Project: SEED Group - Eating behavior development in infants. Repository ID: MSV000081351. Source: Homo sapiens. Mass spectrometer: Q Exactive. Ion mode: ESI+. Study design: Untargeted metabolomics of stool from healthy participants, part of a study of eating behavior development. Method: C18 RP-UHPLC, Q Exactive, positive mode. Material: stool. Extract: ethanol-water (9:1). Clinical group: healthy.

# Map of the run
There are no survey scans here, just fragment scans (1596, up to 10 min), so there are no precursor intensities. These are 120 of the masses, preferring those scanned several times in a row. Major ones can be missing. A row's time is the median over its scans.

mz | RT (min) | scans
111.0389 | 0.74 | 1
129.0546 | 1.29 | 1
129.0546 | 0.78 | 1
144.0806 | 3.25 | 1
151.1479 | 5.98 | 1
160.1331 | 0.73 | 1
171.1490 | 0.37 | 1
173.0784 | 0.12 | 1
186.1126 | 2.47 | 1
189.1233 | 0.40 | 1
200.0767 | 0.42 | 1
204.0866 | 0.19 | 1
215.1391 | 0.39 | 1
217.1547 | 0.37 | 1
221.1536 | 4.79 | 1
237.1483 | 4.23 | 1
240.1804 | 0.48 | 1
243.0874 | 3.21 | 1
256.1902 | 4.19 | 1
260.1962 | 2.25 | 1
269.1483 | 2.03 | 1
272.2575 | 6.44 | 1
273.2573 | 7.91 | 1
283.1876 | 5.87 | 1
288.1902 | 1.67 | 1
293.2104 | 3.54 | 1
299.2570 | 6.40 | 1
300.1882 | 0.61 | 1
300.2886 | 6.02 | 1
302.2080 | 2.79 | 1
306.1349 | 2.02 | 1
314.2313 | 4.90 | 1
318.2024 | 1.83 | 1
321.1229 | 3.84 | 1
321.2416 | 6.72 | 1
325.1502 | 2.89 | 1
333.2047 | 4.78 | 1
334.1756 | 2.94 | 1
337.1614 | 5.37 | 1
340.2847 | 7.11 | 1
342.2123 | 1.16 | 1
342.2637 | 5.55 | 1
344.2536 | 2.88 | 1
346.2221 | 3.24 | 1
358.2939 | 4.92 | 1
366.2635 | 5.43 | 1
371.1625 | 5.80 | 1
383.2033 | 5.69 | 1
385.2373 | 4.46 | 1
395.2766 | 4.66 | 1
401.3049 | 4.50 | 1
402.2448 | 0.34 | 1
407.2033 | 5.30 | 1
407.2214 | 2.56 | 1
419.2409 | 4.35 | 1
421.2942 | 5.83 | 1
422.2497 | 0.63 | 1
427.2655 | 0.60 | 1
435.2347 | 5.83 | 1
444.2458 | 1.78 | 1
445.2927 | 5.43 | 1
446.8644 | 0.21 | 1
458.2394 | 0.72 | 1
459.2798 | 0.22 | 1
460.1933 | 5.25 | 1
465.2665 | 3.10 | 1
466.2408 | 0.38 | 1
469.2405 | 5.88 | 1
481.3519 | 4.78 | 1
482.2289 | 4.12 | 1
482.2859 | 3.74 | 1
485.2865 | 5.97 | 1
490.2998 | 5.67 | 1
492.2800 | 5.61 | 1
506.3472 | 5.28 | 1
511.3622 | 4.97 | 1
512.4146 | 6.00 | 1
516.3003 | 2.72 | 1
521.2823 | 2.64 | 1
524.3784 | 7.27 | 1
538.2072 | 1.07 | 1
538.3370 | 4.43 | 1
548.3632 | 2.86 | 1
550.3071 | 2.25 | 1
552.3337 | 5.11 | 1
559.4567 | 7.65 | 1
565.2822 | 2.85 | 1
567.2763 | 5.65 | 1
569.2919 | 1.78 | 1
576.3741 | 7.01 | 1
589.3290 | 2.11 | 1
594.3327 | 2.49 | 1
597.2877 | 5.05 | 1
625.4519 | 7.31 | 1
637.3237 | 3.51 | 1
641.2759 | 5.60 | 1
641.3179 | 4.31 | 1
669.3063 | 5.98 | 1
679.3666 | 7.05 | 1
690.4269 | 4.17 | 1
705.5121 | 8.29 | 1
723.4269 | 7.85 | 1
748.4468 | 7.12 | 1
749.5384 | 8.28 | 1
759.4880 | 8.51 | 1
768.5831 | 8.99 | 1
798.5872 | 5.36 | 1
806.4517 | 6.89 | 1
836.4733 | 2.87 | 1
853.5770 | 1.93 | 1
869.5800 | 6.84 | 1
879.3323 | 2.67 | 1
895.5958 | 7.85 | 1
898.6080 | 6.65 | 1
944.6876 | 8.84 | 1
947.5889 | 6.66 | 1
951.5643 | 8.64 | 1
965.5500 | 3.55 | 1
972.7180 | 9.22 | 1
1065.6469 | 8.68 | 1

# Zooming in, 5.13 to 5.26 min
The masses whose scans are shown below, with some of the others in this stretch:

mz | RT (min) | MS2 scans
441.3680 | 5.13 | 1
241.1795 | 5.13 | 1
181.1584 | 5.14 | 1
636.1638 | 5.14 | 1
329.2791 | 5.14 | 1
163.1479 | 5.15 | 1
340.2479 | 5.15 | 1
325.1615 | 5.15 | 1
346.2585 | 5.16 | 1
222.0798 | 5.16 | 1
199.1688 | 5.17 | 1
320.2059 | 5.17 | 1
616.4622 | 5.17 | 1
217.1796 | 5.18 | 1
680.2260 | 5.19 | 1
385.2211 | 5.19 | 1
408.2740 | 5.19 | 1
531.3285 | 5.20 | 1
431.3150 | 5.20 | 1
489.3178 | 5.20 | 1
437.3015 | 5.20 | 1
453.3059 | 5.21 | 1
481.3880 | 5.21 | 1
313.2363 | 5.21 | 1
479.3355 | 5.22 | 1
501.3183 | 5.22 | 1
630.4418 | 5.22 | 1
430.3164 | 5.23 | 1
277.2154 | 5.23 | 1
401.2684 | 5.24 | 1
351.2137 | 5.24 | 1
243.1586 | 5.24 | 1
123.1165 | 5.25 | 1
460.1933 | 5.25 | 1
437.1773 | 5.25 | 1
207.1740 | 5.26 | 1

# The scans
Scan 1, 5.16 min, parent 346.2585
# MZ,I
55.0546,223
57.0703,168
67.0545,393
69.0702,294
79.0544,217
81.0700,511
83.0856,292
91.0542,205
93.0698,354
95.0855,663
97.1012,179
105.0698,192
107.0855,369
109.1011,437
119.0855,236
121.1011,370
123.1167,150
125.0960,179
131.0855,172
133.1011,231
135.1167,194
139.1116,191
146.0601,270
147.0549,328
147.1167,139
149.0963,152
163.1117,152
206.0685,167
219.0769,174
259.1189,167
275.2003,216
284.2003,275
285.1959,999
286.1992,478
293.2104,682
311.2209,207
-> The ion is C18H36NO5+.
Annotated peaks: 311.2209: C18H31O4+; 293.2104: C18H29O3+; 275.2003: C18H27O2+; 163.1117: C11H15O+; 149.0963: C10H13O+; 147.1167: C11H15+; 139.1116: C9H15O+; 135.1167: C10H15+; 131.0855: C10H11+; 125.0960: C8H13O+; 123.1167: C9H15+; 119.0855: C9H11+; 109.1011: C8H13+; 107.0855: C8H11+; 105.0698: C8H9+; 97.1012: C7H13+; 95.0855: C7H11+; 93.0698: C7H9+; 91.0542: C7H7+; 83.0856: C6H11+; 81.0700: C6H9+; 79.0544: C6H7+; 69.0702: C5H9+; 67.0545: C5H7+; 57.0703: C4H9+; 55.0546: C4H7+

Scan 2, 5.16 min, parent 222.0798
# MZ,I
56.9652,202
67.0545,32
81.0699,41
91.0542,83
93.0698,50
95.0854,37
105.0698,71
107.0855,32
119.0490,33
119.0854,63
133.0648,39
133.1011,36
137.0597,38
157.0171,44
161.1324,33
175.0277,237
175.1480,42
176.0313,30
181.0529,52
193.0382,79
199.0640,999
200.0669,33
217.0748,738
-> Reads as calcium adduct ion (CaC10H16NO2+).

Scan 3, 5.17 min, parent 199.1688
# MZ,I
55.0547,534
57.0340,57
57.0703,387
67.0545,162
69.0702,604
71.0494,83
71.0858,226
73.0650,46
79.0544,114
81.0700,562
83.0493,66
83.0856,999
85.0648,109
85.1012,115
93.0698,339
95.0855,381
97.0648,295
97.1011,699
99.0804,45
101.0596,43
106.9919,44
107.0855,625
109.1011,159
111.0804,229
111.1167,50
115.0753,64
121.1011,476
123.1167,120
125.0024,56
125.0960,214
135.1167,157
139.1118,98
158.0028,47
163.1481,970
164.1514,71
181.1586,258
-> The ion is C12H23O2+.
Candidates, with the chance of each: 0.09 5-Dodecanolide, CCCCCCCC1CCCC(=O)O1 as [M+H]+; 0.06 3-hydroxylauric acid, CCCCCCCCCC(O)CC(=O)O as [M+H-H2O]+; 0.04 12-Hydroxy lauric acid, O=C(O)CCCCCCCCCCCO as [M+H-H2O]+; 0.81 other
Annotated peaks: 181.1586: C12H21O+; 163.1481: C12H19+; 139.1118: C9H15O+; 135.1167: C10H15+; 125.0960: C8H13O+; 123.1167: C9H15+; 115.0753: C6H11O2+; 111.1167: C8H15+; 111.0804: C7H11O+; 109.1011: C8H13+; 107.0855: C8H11+; 101.0596: C5H9O2+; 99.0804: C6H11O+; 97.1011: C7H13+; 97.0648: C6H9O+; 95.0855: C7H11+; 93.0698: C7H9+; 85.1012: C6H13+; 85.0648: C5H9O+; 83.0856: C6H11+; 83.0493: C5H7O+; 81.0700: C6H9+; 79.0544: C6H7+; 73.0650: C4H9O+; 71.0858: C5H11+; 71.0494: C4H7O+; 69.0702: C5H9+; 67.0545: C5H7+; 57.0703: C4H9+; 57.0340: C3H5O+; 55.0547: C4H7+

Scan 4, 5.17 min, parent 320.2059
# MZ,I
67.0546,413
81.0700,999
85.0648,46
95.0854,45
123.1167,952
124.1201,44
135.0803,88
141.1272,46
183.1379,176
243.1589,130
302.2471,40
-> Ion C15H30NO6+, likely [M+NH4]+ of C15H26O6; structure open.
Candidates for C15H26O6 [M+NH4]+, with the chance of each: 0.32 2,2-bis(acetyloxymethyl)heptyl acetate, CCCCCC(COC(C)=O)(COC(C)=O)COC(C)=O; 0.04 (6,7-diacetyloxy-5-ethylheptyl) acetate, CCC(CCCCOC(C)=O)C(COC(C)=O)OC(C)=O; 0.04 CCCCCCC(OC(C)=O)C(COC(C)=O)OC(C)=O (in silico); 0.60 other
Annotated peaks: 243.1589: C13H23O4+; 183.1379: C11H19O2+; 141.1272: C9H17O+; 135.0803: C9H11O+; 123.1167: C9H15+; 95.0854: C7H11+; 85.0648: C5H9O+; 81.0700: C6H9+; 67.0546: C5H7+

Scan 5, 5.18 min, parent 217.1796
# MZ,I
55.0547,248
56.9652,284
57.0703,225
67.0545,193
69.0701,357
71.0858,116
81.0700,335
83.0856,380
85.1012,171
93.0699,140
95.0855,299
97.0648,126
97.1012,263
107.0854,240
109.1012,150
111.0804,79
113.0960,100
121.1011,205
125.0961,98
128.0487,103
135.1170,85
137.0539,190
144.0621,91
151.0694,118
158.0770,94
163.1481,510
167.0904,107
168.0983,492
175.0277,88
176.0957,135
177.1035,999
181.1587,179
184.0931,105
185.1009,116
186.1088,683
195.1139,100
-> Ion C12H25O3+, likely [M+H]+ of C12H24O3; structure open.
Candidates for C12H24O3 [M+H]+, with the chance of each: 0.08 2-hydroxylauric acid, CCCCCCCCCCC(O)C(=O)O; 0.06 hydroxydodecanoate, CC(O)CCCCCCCCCC(=O)O; 0.05 8-hydroxylauric acid, CCCCC(O)CCCCCCC(=O)O; 0.04 6-hydroxydodecanoic acid, CCCCCCC(O)CCCCC(=O)O; 0.04 5-hydroxydodecanoic acid, CCCCCCCC(O)CCCC(=O)O; 0.73 other
Annotated peaks: 181.1587: C12H21O+; 163.1481: C12H19+; 135.1170: C10H15+; 113.0960: C7H13O+; 111.0804: C7H11O+; 109.1012: C8H13+; 107.0854: C8H11+; 97.1012: C7H13+; 97.0648: C6H9O+; 95.0855: C7H11+; 93.0699: C7H9+; 85.1012: C6H13+; 83.0856: C6H11+; 81.0700: C6H9+; 71.0858: C5H11+; 69.0701: C5H9+; 67.0545: C5H7+; 57.0703: C4H9+; 55.0547: C4H7+

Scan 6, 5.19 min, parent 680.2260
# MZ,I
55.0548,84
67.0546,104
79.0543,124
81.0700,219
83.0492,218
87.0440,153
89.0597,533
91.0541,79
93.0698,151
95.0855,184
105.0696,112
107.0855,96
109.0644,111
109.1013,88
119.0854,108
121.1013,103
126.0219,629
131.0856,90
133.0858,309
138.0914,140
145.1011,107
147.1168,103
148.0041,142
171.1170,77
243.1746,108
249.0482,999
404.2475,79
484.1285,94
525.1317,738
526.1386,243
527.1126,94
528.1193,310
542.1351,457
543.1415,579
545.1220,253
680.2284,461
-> Low-mass fragments fit 171.1170 C13H15+, 147.1168 C11H15+, 145.1011 C11H13+, 138.0914 C8H12NO+, 131.0856 C10H11+, 119.0854 C9H11+, 109.1013 C8H13+, 107.0855 C8H11+, 105.0696 C8H9+, 95.0855 C7H11+, 93.0698 C7H9+, 91.0541 C7H7+, 89.0597 C4H9O2+, 87.0440 C4H7O2+, 83.0492 C5H7O+, 81.0700 C6H9+, 79.0543 C6H7+, 67.0546 C5H7+, 55.0548 C4H7+. Often a marker: 89.0597 (polyethylene glycol unit); isomers are possible.

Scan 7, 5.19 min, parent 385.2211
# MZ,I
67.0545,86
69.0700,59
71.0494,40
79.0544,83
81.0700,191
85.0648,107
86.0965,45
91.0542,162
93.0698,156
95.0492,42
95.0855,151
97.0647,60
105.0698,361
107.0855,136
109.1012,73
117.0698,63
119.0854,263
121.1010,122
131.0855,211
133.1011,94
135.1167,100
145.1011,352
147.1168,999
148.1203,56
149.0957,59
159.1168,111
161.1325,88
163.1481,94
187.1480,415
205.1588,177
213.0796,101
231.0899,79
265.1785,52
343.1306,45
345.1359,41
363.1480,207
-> Ion C20H33O7+, likely [M+H]+ of C20H32O7; structure open.
Annotated peaks: 265.1785: C16H25O3+; 205.1588: C14H21O+; 187.1480: C14H19+; 163.1481: C12H19+; 161.1325: C12H17+; 159.1168: C12H15+; 149.0957: C10H13O+; 147.1168: C11H15+; 145.1011: C11H13+; 135.1167: C10H15+; 131.0855: C10H11+; 119.0854: C9H11+; 117.0698: C9H9+; 109.1012: C8H13+; 107.0855: C8H11+; 105.0698: C8H9+; 97.0647: C6H9O+; 95.0855: C7H11+; 95.0492: C6H7O+; 93.0698: C7H9+; 91.0542: C7H7+; 85.0648: C5H9O+; 81.0700: C6H9+; 79.0544: C6H7+; 71.0494: C4H7O+; 69.0700: C5H9+; 67.0545: C5H7+

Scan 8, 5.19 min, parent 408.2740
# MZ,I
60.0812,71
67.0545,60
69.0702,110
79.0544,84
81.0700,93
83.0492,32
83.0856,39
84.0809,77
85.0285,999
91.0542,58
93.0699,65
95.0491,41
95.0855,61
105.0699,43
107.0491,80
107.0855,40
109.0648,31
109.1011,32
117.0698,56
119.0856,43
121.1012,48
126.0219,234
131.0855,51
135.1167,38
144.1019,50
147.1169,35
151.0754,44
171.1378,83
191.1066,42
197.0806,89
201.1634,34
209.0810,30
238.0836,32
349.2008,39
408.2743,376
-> Level 3: CAR 16:4;O | C23H37NO5 | [M+H]+.
Annotated peaks: 408.2743: C23H38NO5+ (precursor); 197.0806: C10H13O4+; 191.1066: C12H15O2+; 171.1378: C10H19O2+; 151.0754: C9H11O2+; 144.1019: C7H14NO2+; 131.0855: C10H11+; 119.0856: C9H11+; 117.0698: C9H9+; 107.0855: C8H11+; 107.0491: C7H7O+; 105.0699: C8H9+; 95.0855: C7H11+; 95.0491: C6H7O+; 93.0699: C7H9+; 91.0542: C7H7+; 85.0285: C4H5O2+; 84.0809: C5H10N+; 81.0700: C6H9+; 79.0544: C6H7+; 69.0702: C5H9+; 67.0545: C5H7+; 60.0812: C3H10N+

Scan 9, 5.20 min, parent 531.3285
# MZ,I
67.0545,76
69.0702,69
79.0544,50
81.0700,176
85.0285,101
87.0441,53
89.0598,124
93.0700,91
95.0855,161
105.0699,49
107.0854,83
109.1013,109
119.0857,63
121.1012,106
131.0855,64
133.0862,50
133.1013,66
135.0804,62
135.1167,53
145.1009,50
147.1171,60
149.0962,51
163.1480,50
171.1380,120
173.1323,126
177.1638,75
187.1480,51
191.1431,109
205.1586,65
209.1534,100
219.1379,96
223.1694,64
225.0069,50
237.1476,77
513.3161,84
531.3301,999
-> Ion C29H48NaO7+, likely [M+Na]+ of C29H48O7; structure open. A better scan would help confirm this.
Annotated peaks: 531.3301: C29H48NaO7+ (precursor); 513.3161: C29H46NaO6+; 237.1476: C14H21O3+; 223.1694: C14H23O2+; 219.1379: C14H19O2+; 209.1534: C13H21O2+; 205.1586: C14H21O+; 191.1431: C13H19O+; 187.1480: C14H19+; 177.1638: C13H21+; 173.1323: C13H17+; 171.1380: C10H19O2+; 163.1480: C12H19+; 149.0962: C10H13O+; 147.1171: C11H15+; 145.1009: C11H13+; 135.1167: C10H15+; 135.0804: C9H11O+; 131.0855: C10H11+; 119.0857: C9H11+; 109.1013: C8H13+; 107.0854: C8H11+; 105.0699: C8H9+; 95.0855: C7H11+; 93.0700: C7H9+; 87.0441: C4H7O2+; 85.0285: C4H5O2+; 81.0700: C6H9+; 79.0544: C6H7+; 69.0702: C5H9+; 67.0545: C5H7+

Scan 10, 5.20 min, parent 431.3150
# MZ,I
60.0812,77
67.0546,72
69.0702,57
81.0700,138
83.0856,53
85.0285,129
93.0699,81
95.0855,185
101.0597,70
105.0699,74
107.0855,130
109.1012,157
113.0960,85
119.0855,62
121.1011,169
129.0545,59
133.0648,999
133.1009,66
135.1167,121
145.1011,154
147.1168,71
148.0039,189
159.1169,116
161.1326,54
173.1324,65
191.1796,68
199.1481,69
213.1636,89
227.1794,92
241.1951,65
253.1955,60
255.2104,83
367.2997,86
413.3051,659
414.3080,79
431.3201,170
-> The ion is C27H43O4+. Likely class: Steroids and steroid derivatives.
Annotated peaks: 431.3201: C27H43O4+ (precursor); 413.3051: C27H41O3+; 367.2997: C26H39O+; 255.2104: C19H27+; 253.1955: C19H25+; 241.1951: C18H25+; 227.1794: C17H23+; 213.1636: C16H21+; 199.1481: C15H19+; 191.1796: C14H23+; 173.1324: C13H17+; 161.1326: C12H17+; 159.1169: C12H15+; 147.1168: C11H15+; 145.1011: C11H13+; 135.1167: C10H15+; 133.0648: C9H9O+; 129.0545: C6H9O3+; 119.0855: C9H11+; 113.0960: C7H13O+; 109.1012: C8H13+; 107.0855: C8H11+; 105.0699: C8H9+; 101.0597: C5H9O2+; 95.0855: C7H11+; 93.0699: C7H9+; 85.0285: C4H5O2+; 83.0856: C6H11+; 81.0700: C6H9+; 69.0702: C5H9+; 67.0546: C5H7+

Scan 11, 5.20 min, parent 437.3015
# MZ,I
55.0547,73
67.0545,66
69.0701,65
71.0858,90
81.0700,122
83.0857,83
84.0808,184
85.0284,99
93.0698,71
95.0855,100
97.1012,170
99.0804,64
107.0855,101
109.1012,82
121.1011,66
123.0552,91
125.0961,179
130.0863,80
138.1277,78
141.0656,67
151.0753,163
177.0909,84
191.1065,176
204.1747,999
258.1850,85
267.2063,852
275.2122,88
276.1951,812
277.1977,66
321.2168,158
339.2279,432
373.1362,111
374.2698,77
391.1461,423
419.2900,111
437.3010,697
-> Tentative composition C24H41N2O5+.
Annotated peaks: 437.3010: C24H41N2O5+ (precursor); 419.2900: C24H39N2O4+; 374.2698: C23H36NO3+; 339.2279: C18H31N2O4+; 321.2168: C18H29N2O3+; 276.1951: C17H26NO2+; 275.2122: C17H27N2O+; 267.2063: C15H27N2O2+; 258.1850: C17H24NO+; 204.1747: C14H22N+; 191.1065: C12H15O2+; 177.0909: C11H13O2+; 151.0753: C9H11O2+; 141.0656: C6H9N2O2+; 138.1277: C9H16N+; 130.0863: C6H12NO2+; 125.0961: C8H13O+; 123.0552: C6H7N2O+; 109.1012: C8H13+; 107.0855: C8H11+; 99.0804: C6H11O+; 97.1012: C7H13+; 95.0855: C7H11+; 93.0698: C7H9+; 85.0284: C4H5O2+; 84.0808: C5H10N+; 83.0857: C6H11+; 81.0700: C6H9+; 71.0858: C5H11+; 69.0701: C5H9+; 67.0545: C5H7+; 55.0547: C4H7+

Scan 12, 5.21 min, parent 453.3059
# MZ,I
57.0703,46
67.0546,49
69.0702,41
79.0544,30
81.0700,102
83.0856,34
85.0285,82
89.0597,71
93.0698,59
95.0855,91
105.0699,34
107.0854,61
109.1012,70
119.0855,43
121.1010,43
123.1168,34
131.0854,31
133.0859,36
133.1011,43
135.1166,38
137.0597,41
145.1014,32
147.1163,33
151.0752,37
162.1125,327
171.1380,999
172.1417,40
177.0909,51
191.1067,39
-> Tentative composition C22H45O9+.
Annotated peaks: 177.0909: C11H13O2+; 171.1380: C10H19O2+; 137.0597: C8H9O2+; 119.0855: C9H11+; 109.1012: C8H13+; 107.0854: C8H11+; 95.0855: C7H11+; 93.0698: C7H9+; 89.0597: C4H9O2+; 85.0285: C4H5O2+; 81.0700: C6H9+; 69.0702: C5H9+; 67.0546: C5H7+; 57.0703: C4H9+

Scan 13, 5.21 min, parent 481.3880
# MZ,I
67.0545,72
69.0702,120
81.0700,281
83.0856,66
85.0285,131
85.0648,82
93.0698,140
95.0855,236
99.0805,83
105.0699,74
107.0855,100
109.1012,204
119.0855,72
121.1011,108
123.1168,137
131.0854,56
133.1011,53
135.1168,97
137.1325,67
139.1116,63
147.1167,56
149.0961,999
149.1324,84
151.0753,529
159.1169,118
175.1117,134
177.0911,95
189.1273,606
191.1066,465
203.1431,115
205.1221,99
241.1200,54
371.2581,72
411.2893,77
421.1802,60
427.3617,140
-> Ion C29H53O5+, likely [M+H]+ of C29H52O5; structure open.
Annotated peaks: 205.1221: C13H17O2+; 203.1431: C14H19O+; 191.1066: C12H15O2+; 189.1273: C13H17O+; 177.0911: C11H13O2+; 175.1117: C12H15O+; 159.1169: C12H15+; 151.0753: C9H11O2+; 149.1324: C11H17+; 149.0961: C10H13O+; 147.1167: C11H15+; 139.1116: C9H15O+; 137.1325: C10H17+; 135.1168: C10H15+; 131.0854: C10H11+; 123.1168: C9H15+; 119.0855: C9H11+; 109.1012: C8H13+; 107.0855: C8H11+; 105.0699: C8H9+; 99.0805: C6H11O+; 95.0855: C7H11+; 93.0698: C7H9+; 85.0648: C5H9O+; 85.0285: C4H5O2+; 83.0856: C6H11+; 81.0700: C6H9+; 69.0702: C5H9+; 67.0545: C5H7+

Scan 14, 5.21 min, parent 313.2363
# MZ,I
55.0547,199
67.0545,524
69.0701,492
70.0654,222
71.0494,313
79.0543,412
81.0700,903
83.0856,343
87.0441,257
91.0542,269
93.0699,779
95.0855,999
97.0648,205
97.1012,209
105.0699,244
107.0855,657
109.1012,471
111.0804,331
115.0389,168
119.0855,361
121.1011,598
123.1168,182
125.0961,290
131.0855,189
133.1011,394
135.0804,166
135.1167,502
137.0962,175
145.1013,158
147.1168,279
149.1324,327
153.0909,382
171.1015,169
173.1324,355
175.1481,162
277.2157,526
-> Losses from the precursor: 2 H2O to 277.2157. Low-mass fragments fit 149.1324 C11H17+, 137.0962 C9H13O+, 135.1167 C10H15+, 125.0961 C8H13O+, 123.1168 C9H15+, 115.0389 C5H7O3+, 109.1012 C8H13+, 107.0855 C8H11+, 105.0699 C8H9+, 97.1012 C7H13+, 97.0648 C6H9O+, 95.0855 C7H11+, 93.0699 C7H9+, 91.0542 C7H7+, 87.0441 C4H7O2+, 83.0856 C6H11+, 81.0700 C6H9+, 79.0543 C6H7+, 71.0494 C4H7O+, 70.0654 C4H8N+, 69.0701 C5H9+, 67.0545 C5H7+, 55.0547 C4H7+. Often a marker: 91.0542 (benzyl or tropylium), 70.0654 (proline immonium); isomers are possible.

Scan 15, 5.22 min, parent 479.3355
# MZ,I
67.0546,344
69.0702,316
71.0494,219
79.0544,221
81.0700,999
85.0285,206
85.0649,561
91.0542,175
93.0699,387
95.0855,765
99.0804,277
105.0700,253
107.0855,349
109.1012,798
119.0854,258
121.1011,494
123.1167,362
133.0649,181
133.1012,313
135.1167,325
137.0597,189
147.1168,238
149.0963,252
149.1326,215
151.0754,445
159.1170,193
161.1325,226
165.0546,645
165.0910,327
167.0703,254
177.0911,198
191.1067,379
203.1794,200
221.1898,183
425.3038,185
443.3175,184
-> Ion C28H47O6+, likely [M+H]+ of C28H46O6; structure open.
Annotated peaks: 443.3175: C28H43O4+; 425.3038: C28H41O3+; 221.1898: C15H25O+; 203.1794: C15H23+; 191.1067: C12H15O2+; 177.0911: C11H13O2+; 167.0703: C9H11O3+; 165.0910: C10H13O2+; 165.0546: C9H9O3+; 161.1325: C12H17+; 159.1170: C12H15+; 151.0754: C9H11O2+; 149.1326: C11H17+; 149.0963: C10H13O+; 147.1168: C11H15+; 137.0597: C8H9O2+; 135.1167: C10H15+; 133.0649: C9H9O+; 123.1167: C9H15+; 119.0854: C9H11+; 109.1012: C8H13+; 107.0855: C8H11+; 105.0700: C8H9+; 99.0804: C6H11O+; 95.0855: C7H11+; 93.0699: C7H9+; 91.0542: C7H7+; 85.0649: C5H9O+; 85.0285: C4H5O2+; 81.0700: C6H9+; 79.0544: C6H7+; 71.0494: C4H7O+; 69.0702: C5H9+; 67.0546: C5H7+

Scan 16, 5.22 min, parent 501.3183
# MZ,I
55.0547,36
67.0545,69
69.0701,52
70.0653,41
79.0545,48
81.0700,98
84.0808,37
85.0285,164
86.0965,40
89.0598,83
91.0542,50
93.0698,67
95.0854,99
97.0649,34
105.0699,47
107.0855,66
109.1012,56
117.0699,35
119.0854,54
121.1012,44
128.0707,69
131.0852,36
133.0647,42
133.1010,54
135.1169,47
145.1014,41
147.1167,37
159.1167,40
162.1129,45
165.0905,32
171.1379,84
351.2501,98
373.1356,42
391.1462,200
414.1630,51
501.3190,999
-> Comes out with scan 15, and the two masses fit one molecule, C28H46O6, as [M+H]+ there and [M+Na]+ here. From this scan alone: Low-mass fragments fit 162.1129 C7H16NO3+, 159.1167 C12H15+, 147.1167 C11H15+, 145.1014 C11H13+, 135.1169 C10H15+, 131.0852 C10H11+, 128.0707 C6H10NO2+, 119.0854 C9H11+, 117.0699 C9H9+, 109.1012 C8H13+, 107.0855 C8H11+, 105.0699 C8H9+, 97.0649 C6H9O+, 95.0854 C7H11+, 93.0698 C7H9+, 91.0542 C7H7+, 89.0598 C4H9O2+, 86.0965 C5H12N+, 85.0285 C4H5O2+, 84.0808 C5H10N+, 81.0700 C6H9+, 79.0545 C6H7+, 70.0653 C4H8N+, 69.0701 C5H9+, 67.0545 C5H7+, 55.0547 C4H7+. Often a marker: 91.0542 (benzyl or tropylium), 89.0598 (polyethylene glycol unit), 86.0965 (leucine or isoleucine immonium); isomers are possible.

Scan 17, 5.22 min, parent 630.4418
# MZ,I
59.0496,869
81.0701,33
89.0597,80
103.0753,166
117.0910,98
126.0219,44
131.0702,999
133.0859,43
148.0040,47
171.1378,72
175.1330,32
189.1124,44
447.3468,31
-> Tentative composition C30H64NO12+.
Annotated peaks: 189.1124: C9H17O4+; 171.1378: C10H19O2+; 131.0702: C6H11O3+; 117.0910: C6H13O2+; 103.0753: C5H11O2+; 89.0597: C4H9O2+; 59.0496: C3H7O+

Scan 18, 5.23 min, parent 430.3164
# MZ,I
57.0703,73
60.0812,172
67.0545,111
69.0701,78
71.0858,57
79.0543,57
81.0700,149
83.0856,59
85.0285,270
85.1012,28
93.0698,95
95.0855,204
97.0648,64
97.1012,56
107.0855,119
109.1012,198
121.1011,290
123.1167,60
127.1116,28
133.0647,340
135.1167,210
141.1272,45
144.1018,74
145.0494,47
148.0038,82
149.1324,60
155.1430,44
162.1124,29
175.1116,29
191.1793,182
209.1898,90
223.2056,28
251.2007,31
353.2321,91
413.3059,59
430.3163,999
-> Level 3: CAR 16:1;O2 | C23H43NO6 | [M+H]+.
Annotated peaks: 430.3163: C23H44NO6+ (precursor); 353.2321: C20H33O5+; 251.2007: C16H27O2+; 223.2056: C15H27O+; 209.1898: C14H25O+; 191.1793: C14H23+; 175.1116: C12H15O+; 162.1124: C7H16NO3+; 155.1430: C10H19O+; 149.1324: C11H17+; 145.0494: C6H9O4+; 144.1018: C7H14NO2+; 141.1272: C9H17O+; 135.1167: C10H15+; 133.0647: C9H9O+; 127.1116: C8H15O+; 123.1167: C9H15+; 109.1012: C8H13+; 107.0855: C8H11+; 97.1012: C7H13+; 97.0648: C6H9O+; 95.0855: C7H11+; 93.0698: C7H9+; 85.1012: C6H13+; 85.0285: C4H5O2+; 83.0856: C6H11+; 81.0700: C6H9+; 79.0543: C6H7+; 71.0858: C5H11+; 69.0701: C5H9+; 67.0545: C5H7+; 60.0812: C3H10N+; 57.0703: C4H9+

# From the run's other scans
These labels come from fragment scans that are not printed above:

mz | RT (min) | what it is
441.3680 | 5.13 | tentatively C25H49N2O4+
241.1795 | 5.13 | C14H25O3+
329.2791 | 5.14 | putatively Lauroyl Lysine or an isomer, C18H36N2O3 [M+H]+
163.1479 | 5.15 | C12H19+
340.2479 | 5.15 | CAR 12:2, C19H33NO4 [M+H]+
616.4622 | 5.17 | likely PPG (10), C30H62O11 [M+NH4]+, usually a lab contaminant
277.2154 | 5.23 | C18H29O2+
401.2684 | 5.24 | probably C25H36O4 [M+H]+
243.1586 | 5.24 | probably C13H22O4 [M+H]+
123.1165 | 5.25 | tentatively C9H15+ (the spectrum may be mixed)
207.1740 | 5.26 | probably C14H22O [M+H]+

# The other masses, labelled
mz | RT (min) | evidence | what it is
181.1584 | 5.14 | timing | probably [M+H-2H2O]+ of the molecule that gives 217.1796 (C12H24O3)
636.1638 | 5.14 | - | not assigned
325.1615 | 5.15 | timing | probably [M+Na]+ of the molecule that gives 320.2059 (C15H26O6)
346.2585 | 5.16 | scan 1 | C18H36NO5+
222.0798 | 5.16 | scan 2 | probably a calcium adduct ion
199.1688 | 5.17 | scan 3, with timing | probably [M+H-H2O]+ of the molecule that gives 217.1796 (C12H24O3)
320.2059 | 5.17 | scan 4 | probably C15H26O6 [M+NH4]+
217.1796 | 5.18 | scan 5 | probably C12H24O3 [M+H]+
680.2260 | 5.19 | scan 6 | not assigned
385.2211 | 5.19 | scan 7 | probably C20H32O7 [M+H]+
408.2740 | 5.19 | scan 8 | CAR 16:4;O, C23H37NO5 [M+H]+
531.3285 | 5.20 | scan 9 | probably C29H48O7 [M+Na]+
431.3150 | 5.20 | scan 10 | C27H43O4+
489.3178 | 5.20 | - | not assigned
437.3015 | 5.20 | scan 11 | tentatively C24H41N2O5+
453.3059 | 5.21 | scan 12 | tentatively C22H45O9+
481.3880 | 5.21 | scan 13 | probably C29H52O5 [M+H]+
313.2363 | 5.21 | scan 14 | not assigned
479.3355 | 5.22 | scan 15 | probably C28H46O6 [M+H]+
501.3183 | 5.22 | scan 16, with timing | probably [M+Na]+ of the molecule that gives 479.3355 (C28H46O6)
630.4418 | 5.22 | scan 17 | tentatively C30H64NO12+
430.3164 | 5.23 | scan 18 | CAR 16:1;O2, C23H43NO6 [M+H]+
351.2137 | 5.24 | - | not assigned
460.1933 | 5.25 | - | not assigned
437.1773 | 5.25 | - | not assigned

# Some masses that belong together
- At 5.17 min, 2 masses probably come from one molecule, C15H26O6: 320.2059 [M+NH4]+ and 325.1615 [M+Na]+.
- At 5.18 min, 3 masses probably come from one molecule, C12H24O3: 217.1796 [M+H]+, 199.1688 [M+H-H2O]+ and 181.1584 [M+H-2H2O]+.
- At 5.22 min, 2 masses probably come from one molecule, C28H46O6: 479.3355 [M+H]+ and 501.3183 [M+Na]+.